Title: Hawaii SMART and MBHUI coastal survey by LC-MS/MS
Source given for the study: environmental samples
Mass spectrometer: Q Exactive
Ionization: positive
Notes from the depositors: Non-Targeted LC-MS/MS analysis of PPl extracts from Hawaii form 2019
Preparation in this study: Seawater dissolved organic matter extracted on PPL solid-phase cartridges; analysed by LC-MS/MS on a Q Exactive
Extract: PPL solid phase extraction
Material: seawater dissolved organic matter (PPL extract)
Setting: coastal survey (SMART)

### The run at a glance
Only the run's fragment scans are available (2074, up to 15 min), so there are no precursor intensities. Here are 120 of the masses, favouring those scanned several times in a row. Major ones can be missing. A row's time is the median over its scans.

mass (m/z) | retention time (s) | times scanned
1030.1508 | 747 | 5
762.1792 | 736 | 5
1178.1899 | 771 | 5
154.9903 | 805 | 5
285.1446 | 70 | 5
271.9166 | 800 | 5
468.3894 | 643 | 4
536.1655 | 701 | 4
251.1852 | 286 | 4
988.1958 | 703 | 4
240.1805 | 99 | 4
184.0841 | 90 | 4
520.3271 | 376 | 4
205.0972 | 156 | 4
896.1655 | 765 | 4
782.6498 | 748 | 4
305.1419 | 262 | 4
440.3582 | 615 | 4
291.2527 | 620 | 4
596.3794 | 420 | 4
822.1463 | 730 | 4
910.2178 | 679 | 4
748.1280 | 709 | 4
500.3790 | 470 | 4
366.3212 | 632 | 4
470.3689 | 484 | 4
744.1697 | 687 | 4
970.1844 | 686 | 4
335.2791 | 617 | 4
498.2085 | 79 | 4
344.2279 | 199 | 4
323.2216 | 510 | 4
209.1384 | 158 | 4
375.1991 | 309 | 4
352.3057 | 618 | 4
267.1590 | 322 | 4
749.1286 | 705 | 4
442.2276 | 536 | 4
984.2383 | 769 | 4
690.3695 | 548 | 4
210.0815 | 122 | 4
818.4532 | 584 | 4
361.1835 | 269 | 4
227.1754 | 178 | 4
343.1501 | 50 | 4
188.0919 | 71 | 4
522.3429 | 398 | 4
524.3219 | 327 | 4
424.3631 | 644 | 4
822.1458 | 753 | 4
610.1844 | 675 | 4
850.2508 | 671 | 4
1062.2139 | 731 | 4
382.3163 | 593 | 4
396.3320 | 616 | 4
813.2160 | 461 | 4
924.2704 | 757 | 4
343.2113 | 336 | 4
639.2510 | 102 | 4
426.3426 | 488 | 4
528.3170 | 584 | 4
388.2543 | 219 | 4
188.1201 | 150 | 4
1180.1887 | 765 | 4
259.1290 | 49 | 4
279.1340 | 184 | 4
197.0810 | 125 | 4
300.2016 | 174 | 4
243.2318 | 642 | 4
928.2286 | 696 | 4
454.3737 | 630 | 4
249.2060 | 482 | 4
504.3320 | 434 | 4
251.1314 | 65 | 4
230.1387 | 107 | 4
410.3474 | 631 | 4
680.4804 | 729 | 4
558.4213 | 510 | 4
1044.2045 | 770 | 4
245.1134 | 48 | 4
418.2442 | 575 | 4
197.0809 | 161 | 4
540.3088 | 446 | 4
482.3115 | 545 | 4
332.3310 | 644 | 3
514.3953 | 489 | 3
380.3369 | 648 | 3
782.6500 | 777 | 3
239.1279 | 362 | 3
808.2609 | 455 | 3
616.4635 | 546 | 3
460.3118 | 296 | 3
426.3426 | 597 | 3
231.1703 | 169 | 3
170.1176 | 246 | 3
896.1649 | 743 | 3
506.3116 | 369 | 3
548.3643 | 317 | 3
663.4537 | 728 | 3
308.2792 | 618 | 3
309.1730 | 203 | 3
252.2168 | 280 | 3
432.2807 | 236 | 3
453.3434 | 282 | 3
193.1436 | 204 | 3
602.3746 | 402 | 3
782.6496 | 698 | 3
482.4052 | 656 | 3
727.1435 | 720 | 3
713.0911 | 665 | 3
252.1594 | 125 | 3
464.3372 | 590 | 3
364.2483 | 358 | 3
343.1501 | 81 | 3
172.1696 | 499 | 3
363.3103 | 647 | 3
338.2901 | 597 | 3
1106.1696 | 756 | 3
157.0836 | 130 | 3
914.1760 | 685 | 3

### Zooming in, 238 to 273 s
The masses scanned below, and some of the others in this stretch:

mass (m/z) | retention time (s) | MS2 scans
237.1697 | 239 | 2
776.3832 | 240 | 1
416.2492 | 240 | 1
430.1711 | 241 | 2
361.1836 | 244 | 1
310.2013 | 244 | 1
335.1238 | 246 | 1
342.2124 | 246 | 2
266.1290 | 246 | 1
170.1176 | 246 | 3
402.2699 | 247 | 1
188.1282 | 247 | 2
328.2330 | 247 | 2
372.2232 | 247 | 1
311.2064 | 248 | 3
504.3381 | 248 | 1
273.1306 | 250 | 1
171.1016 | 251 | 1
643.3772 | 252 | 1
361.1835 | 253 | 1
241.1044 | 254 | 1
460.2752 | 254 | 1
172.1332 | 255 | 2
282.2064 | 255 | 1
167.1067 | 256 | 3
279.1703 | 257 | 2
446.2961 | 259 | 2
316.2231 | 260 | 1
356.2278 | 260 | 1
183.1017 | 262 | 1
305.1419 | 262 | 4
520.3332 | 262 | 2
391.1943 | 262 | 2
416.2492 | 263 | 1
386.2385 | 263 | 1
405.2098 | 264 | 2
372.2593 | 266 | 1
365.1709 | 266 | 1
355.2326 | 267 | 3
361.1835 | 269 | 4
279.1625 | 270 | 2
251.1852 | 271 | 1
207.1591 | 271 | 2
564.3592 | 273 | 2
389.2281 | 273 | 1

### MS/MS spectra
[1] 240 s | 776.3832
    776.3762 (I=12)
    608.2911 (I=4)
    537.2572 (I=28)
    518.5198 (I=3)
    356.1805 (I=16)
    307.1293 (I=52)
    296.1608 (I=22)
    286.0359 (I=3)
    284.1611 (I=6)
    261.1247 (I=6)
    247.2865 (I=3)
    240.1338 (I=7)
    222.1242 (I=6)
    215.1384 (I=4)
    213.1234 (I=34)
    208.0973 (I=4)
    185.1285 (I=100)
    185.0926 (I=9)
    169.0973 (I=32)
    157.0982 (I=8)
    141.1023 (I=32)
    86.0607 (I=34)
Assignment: By mass alone: 169.0973 C8H13N2O2+, 141.1023 C7H13N2O+, 86.0607 C4H8NO+.

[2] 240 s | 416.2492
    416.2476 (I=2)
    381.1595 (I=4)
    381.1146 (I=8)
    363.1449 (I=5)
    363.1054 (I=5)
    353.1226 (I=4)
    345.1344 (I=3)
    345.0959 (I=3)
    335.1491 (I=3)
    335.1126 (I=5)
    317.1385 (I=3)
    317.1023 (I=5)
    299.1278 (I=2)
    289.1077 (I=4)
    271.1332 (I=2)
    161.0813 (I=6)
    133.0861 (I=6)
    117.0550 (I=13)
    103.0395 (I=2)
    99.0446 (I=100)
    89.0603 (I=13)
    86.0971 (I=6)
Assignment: Ion C17H38NO10+, likely [M+NH4]+ of C17H34O10; structure open.
Annotated peaks:
416.2476 C17H38NO10+ (precursor)
161.0813 C7H13O4+
133.0861 C6H13O3+
117.0550 C5H9O3+
99.0446 C5H7O2+
89.0603 C4H9O2+

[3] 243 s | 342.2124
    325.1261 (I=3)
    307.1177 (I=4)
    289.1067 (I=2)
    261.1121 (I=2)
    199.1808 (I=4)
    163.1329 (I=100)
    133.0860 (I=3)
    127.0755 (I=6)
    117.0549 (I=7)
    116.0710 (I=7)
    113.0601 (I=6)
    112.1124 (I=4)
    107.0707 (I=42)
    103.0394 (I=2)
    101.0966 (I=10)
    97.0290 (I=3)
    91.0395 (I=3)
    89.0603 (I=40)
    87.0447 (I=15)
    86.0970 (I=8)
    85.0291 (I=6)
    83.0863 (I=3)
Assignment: [M+NH4]+ of C14H28O8; probably CCCCOCCOCCOC1OC(CO)C(O)C(O)C1O or a near isomer.
Annotated peaks:
163.1329 C8H19O3+
127.0755 C7H11O2+
117.0549 C5H9O3+
113.0601 C6H9O2+
107.0707 C4H11O3+
101.0966 C6H13O+
89.0603 C4H9O2+
87.0447 C4H7O2+
85.0291 C4H5O2+

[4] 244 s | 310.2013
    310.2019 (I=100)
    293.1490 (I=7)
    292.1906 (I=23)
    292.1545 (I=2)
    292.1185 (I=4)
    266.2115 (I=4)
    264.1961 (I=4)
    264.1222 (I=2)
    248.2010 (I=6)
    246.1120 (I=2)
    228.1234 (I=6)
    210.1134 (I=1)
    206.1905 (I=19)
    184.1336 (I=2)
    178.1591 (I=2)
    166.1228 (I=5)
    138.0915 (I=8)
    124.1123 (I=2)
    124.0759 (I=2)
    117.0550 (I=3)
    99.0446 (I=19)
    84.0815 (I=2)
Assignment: Ion formula C17H28NO4+; adduct and structure open.
Annotated peaks:
310.2019 C17H28NO4+ (precursor)
292.1906 C17H26NO3+ loss of H2O
266.2115 C16H28NO2+ loss of CO2
264.1961 C16H26NO2+ loss of CH2O2
248.2010 C16H26NO+ loss of CH2O3
228.1234 C11H18NO4+ loss of C6H10
210.1134 C11H16NO3+
206.1905 C14H24N+
184.1336 C10H18NO2+
178.1591 C12H20N+
166.1228 C10H16NO+
138.0915 C8H12NO+
124.1123 C8H14N+
124.0759 C7H10NO+
117.0550 C5H9O3+
99.0446 C5H7O2+
84.0815 C5H10N+

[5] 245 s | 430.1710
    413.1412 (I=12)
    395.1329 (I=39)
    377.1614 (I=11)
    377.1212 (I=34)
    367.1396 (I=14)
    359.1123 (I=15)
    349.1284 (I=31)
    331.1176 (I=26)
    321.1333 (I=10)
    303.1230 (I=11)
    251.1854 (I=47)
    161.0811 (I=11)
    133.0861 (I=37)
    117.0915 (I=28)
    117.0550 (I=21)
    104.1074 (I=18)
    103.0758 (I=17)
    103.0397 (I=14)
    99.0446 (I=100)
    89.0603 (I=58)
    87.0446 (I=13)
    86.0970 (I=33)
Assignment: Ion formula C19H28NO10+; adduct and structure open.
Annotated peaks:
367.1396 C18H23O8+ loss of CH5NO2
359.1123 C19H19O7+
349.1284 C18H21O7+
331.1176 C18H19O6+
321.1333 C17H21O6+
303.1230 C17H19O5+
161.0811 C7H13O4+
133.0861 C6H13O3+
117.0915 C6H13O2+
117.0550 C5H9O3+
103.0758 C5H11O2+
103.0397 C4H7O3+
99.0446 C5H7O2+
89.0603 C4H9O2+
87.0446 C4H7O2+

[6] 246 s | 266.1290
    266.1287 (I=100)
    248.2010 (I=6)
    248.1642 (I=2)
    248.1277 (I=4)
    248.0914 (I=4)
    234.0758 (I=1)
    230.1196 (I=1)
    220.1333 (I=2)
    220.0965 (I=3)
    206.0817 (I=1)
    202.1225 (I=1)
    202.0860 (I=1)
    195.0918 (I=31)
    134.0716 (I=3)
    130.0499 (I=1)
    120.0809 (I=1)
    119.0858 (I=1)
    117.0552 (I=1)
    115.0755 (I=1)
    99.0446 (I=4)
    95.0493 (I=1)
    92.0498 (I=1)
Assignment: Best ion formula, uncertain: C16H16N3O+. The call may need more than this one scan.
Annotated peaks:
266.1287 C16H16N3O+ (precursor)
195.0918 C13H11N2+ loss of C3H5NO
134.0716 C7H8N3+

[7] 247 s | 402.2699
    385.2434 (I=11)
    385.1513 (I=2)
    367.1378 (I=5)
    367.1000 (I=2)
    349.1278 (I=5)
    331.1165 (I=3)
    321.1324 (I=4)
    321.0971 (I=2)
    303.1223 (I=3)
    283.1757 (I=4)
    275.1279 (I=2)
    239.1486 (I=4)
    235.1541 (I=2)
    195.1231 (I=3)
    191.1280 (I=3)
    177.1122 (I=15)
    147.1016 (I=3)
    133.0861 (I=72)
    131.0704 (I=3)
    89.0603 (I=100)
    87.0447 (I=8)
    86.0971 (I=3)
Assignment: Ion C17H40NO9+, likely [M+NH4]+ of C17H36O9; structure open.
Annotated peaks:
385.2434 C17H37O9+ loss of NH3
239.1486 C10H23O6+
177.1122 C8H17O4+
133.0861 C6H13O3+
89.0603 C4H9O2+
87.0447 C4H7O2+

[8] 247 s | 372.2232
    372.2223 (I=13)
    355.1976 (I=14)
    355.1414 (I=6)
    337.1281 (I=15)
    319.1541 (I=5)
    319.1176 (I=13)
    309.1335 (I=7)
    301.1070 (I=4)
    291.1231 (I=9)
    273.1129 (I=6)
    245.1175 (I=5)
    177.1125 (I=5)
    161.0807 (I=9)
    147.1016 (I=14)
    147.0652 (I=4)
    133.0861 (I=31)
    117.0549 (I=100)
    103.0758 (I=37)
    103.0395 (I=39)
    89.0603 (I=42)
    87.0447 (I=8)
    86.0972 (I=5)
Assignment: [M+NH4]+ of C15H30O9; a weak lead is COC(=O)COCCOCCOCCOCCOCCOCCO or something close to it.
Annotated peaks:
372.2223 C15H34NO9+ (precursor)
355.1976 C15H31O9+ loss of NH3
177.1125 C8H17O4+
161.0807 C7H13O4+
147.1016 C7H15O3+
133.0861 C6H13O3+
117.0549 C5H9O3+
103.0758 C5H11O2+
103.0395 C4H7O3+
89.0603 C4H9O2+
87.0447 C4H7O2+
Chance of each structure for C15H30O9 [M+NH4]+:
17% COC(=O)COCCOCCOCCOCCOCCOCCO
4% O=C(O)CCOCCOCCOCCOCCOCCOCCO
79% other

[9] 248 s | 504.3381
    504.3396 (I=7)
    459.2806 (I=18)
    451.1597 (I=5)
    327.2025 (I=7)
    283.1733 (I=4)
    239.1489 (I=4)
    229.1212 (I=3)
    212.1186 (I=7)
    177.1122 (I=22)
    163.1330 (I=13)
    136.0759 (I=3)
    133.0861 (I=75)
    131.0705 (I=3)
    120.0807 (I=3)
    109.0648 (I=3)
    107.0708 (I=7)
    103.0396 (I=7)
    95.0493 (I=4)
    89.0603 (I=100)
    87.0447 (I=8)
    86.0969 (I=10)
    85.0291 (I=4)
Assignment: Tentatively CCOCCOCCOCCOCCOCCOCCOCCOCCOCCOCCO (C22H46O11, [M+NH4]+).
Annotated peaks:
504.3396 C22H50NO11+ (precursor)
459.2806 C20H43O11+ loss of C2H7N
327.2025 C14H31O8+
239.1489 C10H23O6+
177.1122 C8H17O4+
163.1330 C8H19O3+
133.0861 C6H13O3+
107.0708 C4H11O3+
103.0396 C4H7O3+
89.0603 C4H9O2+
87.0447 C4H7O2+
Chance of each structure for C22H46O11 [M+NH4]+:
61% CCOCCOCCOCCOCCOCCOCCOCCOCCOCCOCCO
3% OCCOCCOCCOCCOCCCCOCCOCCOCCOCCOCCO
36% other

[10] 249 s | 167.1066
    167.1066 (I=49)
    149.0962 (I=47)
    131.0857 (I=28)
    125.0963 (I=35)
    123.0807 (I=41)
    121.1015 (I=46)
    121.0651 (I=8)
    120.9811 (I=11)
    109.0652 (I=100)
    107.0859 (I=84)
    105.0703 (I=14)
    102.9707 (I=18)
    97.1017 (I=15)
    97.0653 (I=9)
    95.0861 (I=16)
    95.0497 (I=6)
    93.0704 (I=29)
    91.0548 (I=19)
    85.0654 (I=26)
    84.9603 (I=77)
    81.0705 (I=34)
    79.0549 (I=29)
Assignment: Ion formula C10H15O2+; adduct and structure open.
Annotated peaks:
167.1066 C10H15O2+ (precursor)
149.0962 C10H13O+ loss of H2O
131.0857 C10H11+ loss of 2 H2O
125.0963 C8H13O+ loss of C2H2O
123.0807 C8H11O+ loss of C2H4O
121.1015 C9H13+ loss of CH2O2
121.0651 C8H9O+ loss of C2H6O
109.0652 C7H9O+ loss of C3H6O
107.0859 C8H11+ loss of C2H4O2
105.0703 C8H9+ loss of C2H6O2
97.1017 C7H13+ loss of C3H2O2
97.0653 C6H9O+ loss of C4H6O
95.0861 C7H11+ loss of C3H4O2
95.0497 C6H7O+ loss of C4H8O
93.0704 C7H9+ loss of C3H6O2
91.0548 C7H7+ loss of C3H8O2
85.0654 C5H9O+ loss of C5H6O
81.0705 C6H9+ loss of C4H6O2
79.0549 C6H7+ loss of C4H8O2

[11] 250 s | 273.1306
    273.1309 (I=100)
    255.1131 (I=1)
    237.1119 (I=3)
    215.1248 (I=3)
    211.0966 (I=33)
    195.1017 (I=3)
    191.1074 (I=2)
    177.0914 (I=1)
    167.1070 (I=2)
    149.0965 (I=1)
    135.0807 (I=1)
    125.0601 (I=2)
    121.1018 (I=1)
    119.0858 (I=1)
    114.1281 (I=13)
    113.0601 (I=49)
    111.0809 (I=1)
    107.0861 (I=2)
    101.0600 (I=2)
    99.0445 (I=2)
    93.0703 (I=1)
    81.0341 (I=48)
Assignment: Best ion formula, uncertain: C11H22NaO6+.
Annotated peaks:
273.1309 C11H22NaO6+ (precursor)
195.1017 C11H15O3+
113.0601 C6H9O2+
81.0341 C5H5O+

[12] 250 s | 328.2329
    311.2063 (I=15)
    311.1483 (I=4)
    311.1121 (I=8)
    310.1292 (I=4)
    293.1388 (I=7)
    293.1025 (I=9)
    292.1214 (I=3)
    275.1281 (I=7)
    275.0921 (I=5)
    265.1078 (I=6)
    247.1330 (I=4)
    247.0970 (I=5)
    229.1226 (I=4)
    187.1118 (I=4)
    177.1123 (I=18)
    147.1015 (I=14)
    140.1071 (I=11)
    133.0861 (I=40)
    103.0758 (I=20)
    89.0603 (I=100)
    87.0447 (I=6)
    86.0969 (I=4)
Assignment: Ion C14H34NO7+, likely [M+NH4]+ of C14H30O7; structure open.
Annotated peaks:
311.2063 C14H31O7+ loss of NH3
177.1123 C8H17O4+
147.1015 C7H15O3+
133.0861 C6H13O3+
103.0758 C5H11O2+
89.0603 C4H9O2+
87.0447 C4H7O2+
Chance of each structure for C14H30O7 [M+NH4]+:
10% OCCCOCCOCCOCCOCCOCCCO
5% OCCCOCCCOCCOCCOCCOCCO (in silico)
4% CC(O)COC(C)COCCOCCOCCOCCO (in silico)
81% other

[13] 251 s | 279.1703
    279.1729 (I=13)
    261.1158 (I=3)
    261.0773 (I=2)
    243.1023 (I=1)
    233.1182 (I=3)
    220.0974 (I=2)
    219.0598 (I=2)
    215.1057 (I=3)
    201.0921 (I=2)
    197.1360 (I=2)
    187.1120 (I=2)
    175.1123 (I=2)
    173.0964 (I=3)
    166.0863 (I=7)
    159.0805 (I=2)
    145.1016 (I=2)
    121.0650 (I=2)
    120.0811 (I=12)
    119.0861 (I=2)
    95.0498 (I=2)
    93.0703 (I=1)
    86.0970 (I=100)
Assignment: [M+H]+ of C15H22N2O3; a weak lead is H-Leu-Phe-OH, CC(C)CC(N)C(=O)NC(Cc1ccccc1)C(=O)O or something close to it. Class: Carboxylic acids and derivatives.
Annotated peaks:
279.1729 C15H23N2O3+ (precursor)
166.0863 C9H12NO2+
120.0811 C8H10N+
86.0970 C5H12N+
Chance of each structure for C15H22N2O3 [M+H]+:
26% H-Leu-Phe-OH, CC(C)CC(N)C(=O)NC(Cc1ccccc1)C(=O)O
7% H-Ile-Phe, CCC(C)C(N)C(=O)NC(Cc1ccccc1)C(=O)O
67% other

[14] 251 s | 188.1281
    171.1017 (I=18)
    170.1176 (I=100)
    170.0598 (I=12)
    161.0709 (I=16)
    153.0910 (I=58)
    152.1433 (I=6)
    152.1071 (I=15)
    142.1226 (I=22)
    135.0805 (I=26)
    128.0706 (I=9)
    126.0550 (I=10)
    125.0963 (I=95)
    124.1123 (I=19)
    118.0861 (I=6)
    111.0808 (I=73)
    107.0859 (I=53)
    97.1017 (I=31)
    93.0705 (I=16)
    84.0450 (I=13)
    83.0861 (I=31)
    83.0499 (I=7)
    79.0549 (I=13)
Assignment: Tentatively 9-amino-9-oxononanoic acid, NC(=O)CCCCCCCC(=O)O (C9H17NO3, [M+H]+).
Annotated peaks:
171.1017 C9H15O3+ loss of NH3
170.1176 C9H16NO2+ loss of H2O
153.0910 C9H13O2+ loss of H2O + NH3
152.1071 C9H14NO+ loss of 2 H2O
142.1226 C8H16NO+ loss of CH2O2
135.0805 C9H11O+ loss of 2 H2O + NH3
128.0706 C6H10NO2+ loss of C3H8O
126.0550 C6H8NO2+
125.0963 C8H13O+ loss of CH5NO2
124.1123 C8H14N+ loss of CH2O2 + H2O
118.0861 C5H12NO2+ loss of C4H6O
111.0808 C7H11O+ loss of C2H7NO2
107.0859 C8H11+
97.1017 C7H13+ loss of C2H5NO3
93.0705 C7H9+
84.0450 C4H6NO+
83.0861 C6H11+
83.0499 C5H7O+
79.0549 C6H7+
Chance of each structure for C9H17NO3 [M+H]+:
51% 9-amino-9-oxononanoic acid, NC(=O)CCCCCCCC(=O)O
7% 8-amino-7-oxononanoic acid, CC(N)C(=O)CCCCCC(=O)O
5% 8-amino-2-methyl-8-oxooctanoic acid, CC(CCCCCC(N)=O)C(=O)O
37% other

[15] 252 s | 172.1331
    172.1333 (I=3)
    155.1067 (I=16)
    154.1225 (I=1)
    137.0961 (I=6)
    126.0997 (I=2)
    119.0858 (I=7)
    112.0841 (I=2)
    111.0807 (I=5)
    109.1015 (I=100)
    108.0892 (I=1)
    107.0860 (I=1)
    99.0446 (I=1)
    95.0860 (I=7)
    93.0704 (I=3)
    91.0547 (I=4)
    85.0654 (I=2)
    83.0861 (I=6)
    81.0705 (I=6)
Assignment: Ion formula C9H18NO2+; adduct and structure open.
Annotated peaks:
172.1333 C9H18NO2+ (precursor)
155.1067 C9H15O2+ loss of NH3
137.0961 C9H13O+ loss of H2O + NH3
119.0858 C9H11+ loss of 2 H2O + NH3
111.0807 C7H11O+ loss of C2H7NO
109.1015 C8H13+ loss of CH5NO2
95.0860 C7H11+ loss of C2H7NO2
83.0861 C6H11+ loss of C3H7NO2
81.0705 C6H9+ loss of C3H9NO2

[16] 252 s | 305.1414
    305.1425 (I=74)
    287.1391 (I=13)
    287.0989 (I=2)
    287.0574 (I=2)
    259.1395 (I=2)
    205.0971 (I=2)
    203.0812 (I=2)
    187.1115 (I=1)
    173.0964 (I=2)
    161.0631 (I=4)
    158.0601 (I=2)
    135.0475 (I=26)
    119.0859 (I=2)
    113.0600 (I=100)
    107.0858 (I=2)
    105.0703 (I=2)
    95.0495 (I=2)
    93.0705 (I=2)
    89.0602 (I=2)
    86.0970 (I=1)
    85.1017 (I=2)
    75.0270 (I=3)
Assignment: Best ion formula, uncertain: C14H25O5S+.
Annotated peaks:
305.1425 C14H25O5S+ (precursor)
135.0475 C5H11O2S+
113.0600 C6H9O2+

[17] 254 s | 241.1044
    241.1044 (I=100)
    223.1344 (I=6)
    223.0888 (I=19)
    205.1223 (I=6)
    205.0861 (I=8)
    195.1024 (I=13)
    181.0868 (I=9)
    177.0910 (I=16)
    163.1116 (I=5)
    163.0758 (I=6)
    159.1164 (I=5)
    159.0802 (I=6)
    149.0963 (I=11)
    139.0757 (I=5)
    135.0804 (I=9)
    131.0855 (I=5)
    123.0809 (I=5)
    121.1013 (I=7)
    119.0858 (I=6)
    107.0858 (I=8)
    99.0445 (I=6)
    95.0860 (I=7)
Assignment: By mass alone: 131.0855 C10H11+, 99.0445 C5H7O2+, 95.0860 C7H11+.

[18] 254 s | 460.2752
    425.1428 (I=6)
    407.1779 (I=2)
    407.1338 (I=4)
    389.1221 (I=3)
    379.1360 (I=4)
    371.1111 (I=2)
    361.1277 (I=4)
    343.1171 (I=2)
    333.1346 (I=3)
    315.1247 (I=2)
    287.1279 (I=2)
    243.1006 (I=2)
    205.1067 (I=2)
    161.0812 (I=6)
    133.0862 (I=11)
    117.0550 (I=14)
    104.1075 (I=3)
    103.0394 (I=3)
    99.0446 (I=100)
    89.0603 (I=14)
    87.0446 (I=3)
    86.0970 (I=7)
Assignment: Ion C19H42NO11+, likely [M+NH4]+ of C19H38O11; structure open.
Annotated peaks:
161.0812 C7H13O4+
133.0862 C6H13O3+
117.0550 C5H9O3+
99.0446 C5H7O2+
89.0603 C4H9O2+

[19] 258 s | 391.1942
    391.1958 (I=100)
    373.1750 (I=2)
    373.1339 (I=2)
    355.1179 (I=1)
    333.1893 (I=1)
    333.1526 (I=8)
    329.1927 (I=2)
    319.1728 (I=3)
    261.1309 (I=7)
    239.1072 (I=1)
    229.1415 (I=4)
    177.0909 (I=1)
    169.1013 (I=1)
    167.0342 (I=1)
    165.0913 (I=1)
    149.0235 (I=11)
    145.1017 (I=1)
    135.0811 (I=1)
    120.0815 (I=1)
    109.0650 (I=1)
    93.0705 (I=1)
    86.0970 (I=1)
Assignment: Losses from the precursor: C6H10O5 to 229.1415. By mass alone: 169.1013 C13H13+, 145.1017 C11H13+, 135.0811 C9H11O+, 120.0815 C8H10N+, 109.0650 C7H9O+, 93.0705 C7H9+, 86.0970 C5H12N+.

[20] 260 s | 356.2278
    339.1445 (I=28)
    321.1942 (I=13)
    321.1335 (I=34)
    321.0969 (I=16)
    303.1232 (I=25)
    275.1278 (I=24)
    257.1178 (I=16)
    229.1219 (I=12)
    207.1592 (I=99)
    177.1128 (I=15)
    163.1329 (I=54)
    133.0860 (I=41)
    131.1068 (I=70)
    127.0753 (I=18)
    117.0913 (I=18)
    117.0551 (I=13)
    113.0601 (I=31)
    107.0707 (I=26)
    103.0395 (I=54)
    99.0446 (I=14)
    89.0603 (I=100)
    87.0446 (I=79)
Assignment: Ion C15H34NO8+, likely [M+NH4]+ of C15H30O8; structure open.
Annotated peaks:
207.1592 C10H23O4+
177.1128 C8H17O4+
163.1329 C8H19O3+
133.0860 C6H13O3+
131.1068 C7H15O2+
127.0753 C7H11O2+
117.0913 C6H13O2+
117.0551 C5H9O3+
113.0601 C6H9O2+
107.0707 C4H11O3+
103.0395 C4H7O3+
99.0446 C5H7O2+
89.0603 C4H9O2+
87.0446 C4H7O2+

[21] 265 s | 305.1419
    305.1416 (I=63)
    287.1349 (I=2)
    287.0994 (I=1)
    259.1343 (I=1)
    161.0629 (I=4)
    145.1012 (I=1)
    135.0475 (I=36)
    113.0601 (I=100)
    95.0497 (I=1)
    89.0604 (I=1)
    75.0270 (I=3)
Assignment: Best ion formula, uncertain: C14H25O5S+.
Annotated peaks:
305.1416 C14H25O5S+ (precursor)
161.0629 C7H13O2S+
135.0475 C5H11O2S+
113.0601 C6H9O2+

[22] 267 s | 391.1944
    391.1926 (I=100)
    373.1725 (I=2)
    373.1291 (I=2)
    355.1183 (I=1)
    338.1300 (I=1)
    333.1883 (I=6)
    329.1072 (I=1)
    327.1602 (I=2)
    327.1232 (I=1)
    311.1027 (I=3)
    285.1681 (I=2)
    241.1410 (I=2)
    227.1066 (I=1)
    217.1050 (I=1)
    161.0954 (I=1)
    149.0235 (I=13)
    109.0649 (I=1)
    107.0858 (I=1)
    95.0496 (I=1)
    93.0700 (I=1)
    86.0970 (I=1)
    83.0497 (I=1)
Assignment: Ion C16H32NaO9+, likely [M+Na]+ of C16H32O9; structure open. Another ion of the same compound would help confirm this.
Annotated peaks:
391.1926 C16H32NaO9+ (precursor)
333.1883 C14H30NaO7+ loss of C2H2O2
285.1681 C13H26NaO5+
241.1410 C11H22NaO4+
217.1050 C8H18NaO5+
149.0235 C8H5O3+
109.0649 C7H9O+
107.0858 C8H11+
95.0496 C6H7O+
93.0700 C7H9+
83.0497 C5H7O+

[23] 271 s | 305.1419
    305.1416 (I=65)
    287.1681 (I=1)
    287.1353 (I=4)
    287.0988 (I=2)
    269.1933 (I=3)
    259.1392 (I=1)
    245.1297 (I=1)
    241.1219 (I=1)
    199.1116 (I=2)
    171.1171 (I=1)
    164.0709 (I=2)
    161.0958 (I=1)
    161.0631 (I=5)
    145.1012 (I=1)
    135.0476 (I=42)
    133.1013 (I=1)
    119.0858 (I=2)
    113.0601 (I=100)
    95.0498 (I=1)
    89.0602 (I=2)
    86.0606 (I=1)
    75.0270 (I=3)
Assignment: Best ion formula, uncertain: C14H25O5S+.
Annotated peaks:
305.1416 C14H25O5S+ (precursor)
161.0631 C7H13O2S+
135.0476 C5H11O2S+
113.0601 C6H9O2+

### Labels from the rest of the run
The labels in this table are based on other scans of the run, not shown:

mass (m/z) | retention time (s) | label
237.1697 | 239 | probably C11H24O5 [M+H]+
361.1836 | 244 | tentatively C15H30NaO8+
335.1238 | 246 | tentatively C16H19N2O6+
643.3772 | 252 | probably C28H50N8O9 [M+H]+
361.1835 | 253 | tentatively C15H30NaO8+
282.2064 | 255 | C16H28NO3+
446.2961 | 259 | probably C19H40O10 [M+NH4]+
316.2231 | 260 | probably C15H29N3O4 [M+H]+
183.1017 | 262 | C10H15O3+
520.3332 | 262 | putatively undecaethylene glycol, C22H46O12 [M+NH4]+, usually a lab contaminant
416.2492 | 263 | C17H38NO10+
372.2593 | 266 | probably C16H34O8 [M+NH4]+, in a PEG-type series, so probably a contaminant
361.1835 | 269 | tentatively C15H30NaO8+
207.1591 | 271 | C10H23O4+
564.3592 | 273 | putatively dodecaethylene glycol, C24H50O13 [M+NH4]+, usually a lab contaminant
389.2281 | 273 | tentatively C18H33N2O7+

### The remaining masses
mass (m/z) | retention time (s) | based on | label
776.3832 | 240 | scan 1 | no label
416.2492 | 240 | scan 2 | probably C17H34O10 [M+NH4]+
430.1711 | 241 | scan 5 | C19H28NO10+
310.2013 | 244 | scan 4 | C17H28NO4+
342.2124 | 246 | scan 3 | likely CCCCOCCOCCOC1OC(CO)C(O)C(O)C1O or an isomer, C14H28O8 [M+NH4]+, usually a lab contaminant
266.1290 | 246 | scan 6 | tentatively C16H16N3O+
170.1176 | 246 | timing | probably [M+H-H2O]+ of the molecule that gives 188.1282 (tentatively 9-amino-9-oxononanoic acid)
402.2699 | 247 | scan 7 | probably C17H36O9 [M+NH4]+
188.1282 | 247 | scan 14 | tentatively 9-amino-9-oxononanoic acid, C9H17NO3 [M+H]+
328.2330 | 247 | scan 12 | probably C14H30O7 [M+NH4]+, in a PEG-type series, so probably a contaminant
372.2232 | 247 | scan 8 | tentatively COC(=O)COCCOCCOCCOCCOCCOCCO or an isomer, C15H30O9 [M+NH4]+, usually a lab contaminant
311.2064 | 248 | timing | probably [M+H]+ of the molecule that gives 328.2330 (C14H30O7), in a PEG-type series, so probably a contaminant
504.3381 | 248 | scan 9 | tentatively CCOCCOCCOCCOCCOCCOCCOCCOCCOCCOCCO, C22H46O11 [M+NH4]+, usually a lab contaminant
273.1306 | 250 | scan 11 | tentatively C11H22NaO6+
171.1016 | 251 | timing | probably [M+H-NH3]+ of the molecule that gives 188.1282 (tentatively 9-amino-9-oxononanoic acid)
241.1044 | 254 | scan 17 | no label
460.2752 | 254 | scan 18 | probably C19H38O11 [M+NH4]+
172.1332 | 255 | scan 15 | C9H18NO2+
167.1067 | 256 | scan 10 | C10H15O2+
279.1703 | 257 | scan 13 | tentatively H-Leu-Phe-OH or an isomer, C15H22N2O3 [M+H]+
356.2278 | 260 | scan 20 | probably C15H30O8 [M+NH4]+
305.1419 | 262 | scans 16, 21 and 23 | tentatively C14H25O5S+
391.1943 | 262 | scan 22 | probably C16H32O9 [M+Na]+
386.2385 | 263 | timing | probably [M+NH4]+ of the molecule that gives 391.1943 (C16H32O9)
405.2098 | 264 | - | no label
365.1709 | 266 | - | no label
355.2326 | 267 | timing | probably [M+H]+ of the molecule that gives 372.2593 (C16H34O8), in a PEG-type series, so probably a contaminant
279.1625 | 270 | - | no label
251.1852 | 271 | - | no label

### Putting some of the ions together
- At 247 s, 3 masses probably come from one molecule, tentatively 9-amino-9-oxononanoic acid (C9H17NO3): 188.1282 [M+H]+, 170.1176 [M+H-H2O]+ and 171.1016 [M+H-NH3]+.
- At 247 s, 2 masses probably come from one molecule, C14H30O7, in a PEG-type series, so probably a contaminant: 328.2330 [M+NH4]+ and 311.2064 [M+H]+.
- At 262 s, 2 masses probably come from one molecule, C16H32O9: 391.1943 [M+Na]+ and 386.2385 [M+NH4]+.
- At 266 s, 2 masses probably come from one molecule, C16H34O8, in a PEG-type series, so probably a contaminant: 372.2593 [M+NH4]+ and 355.2326 [M+H]+.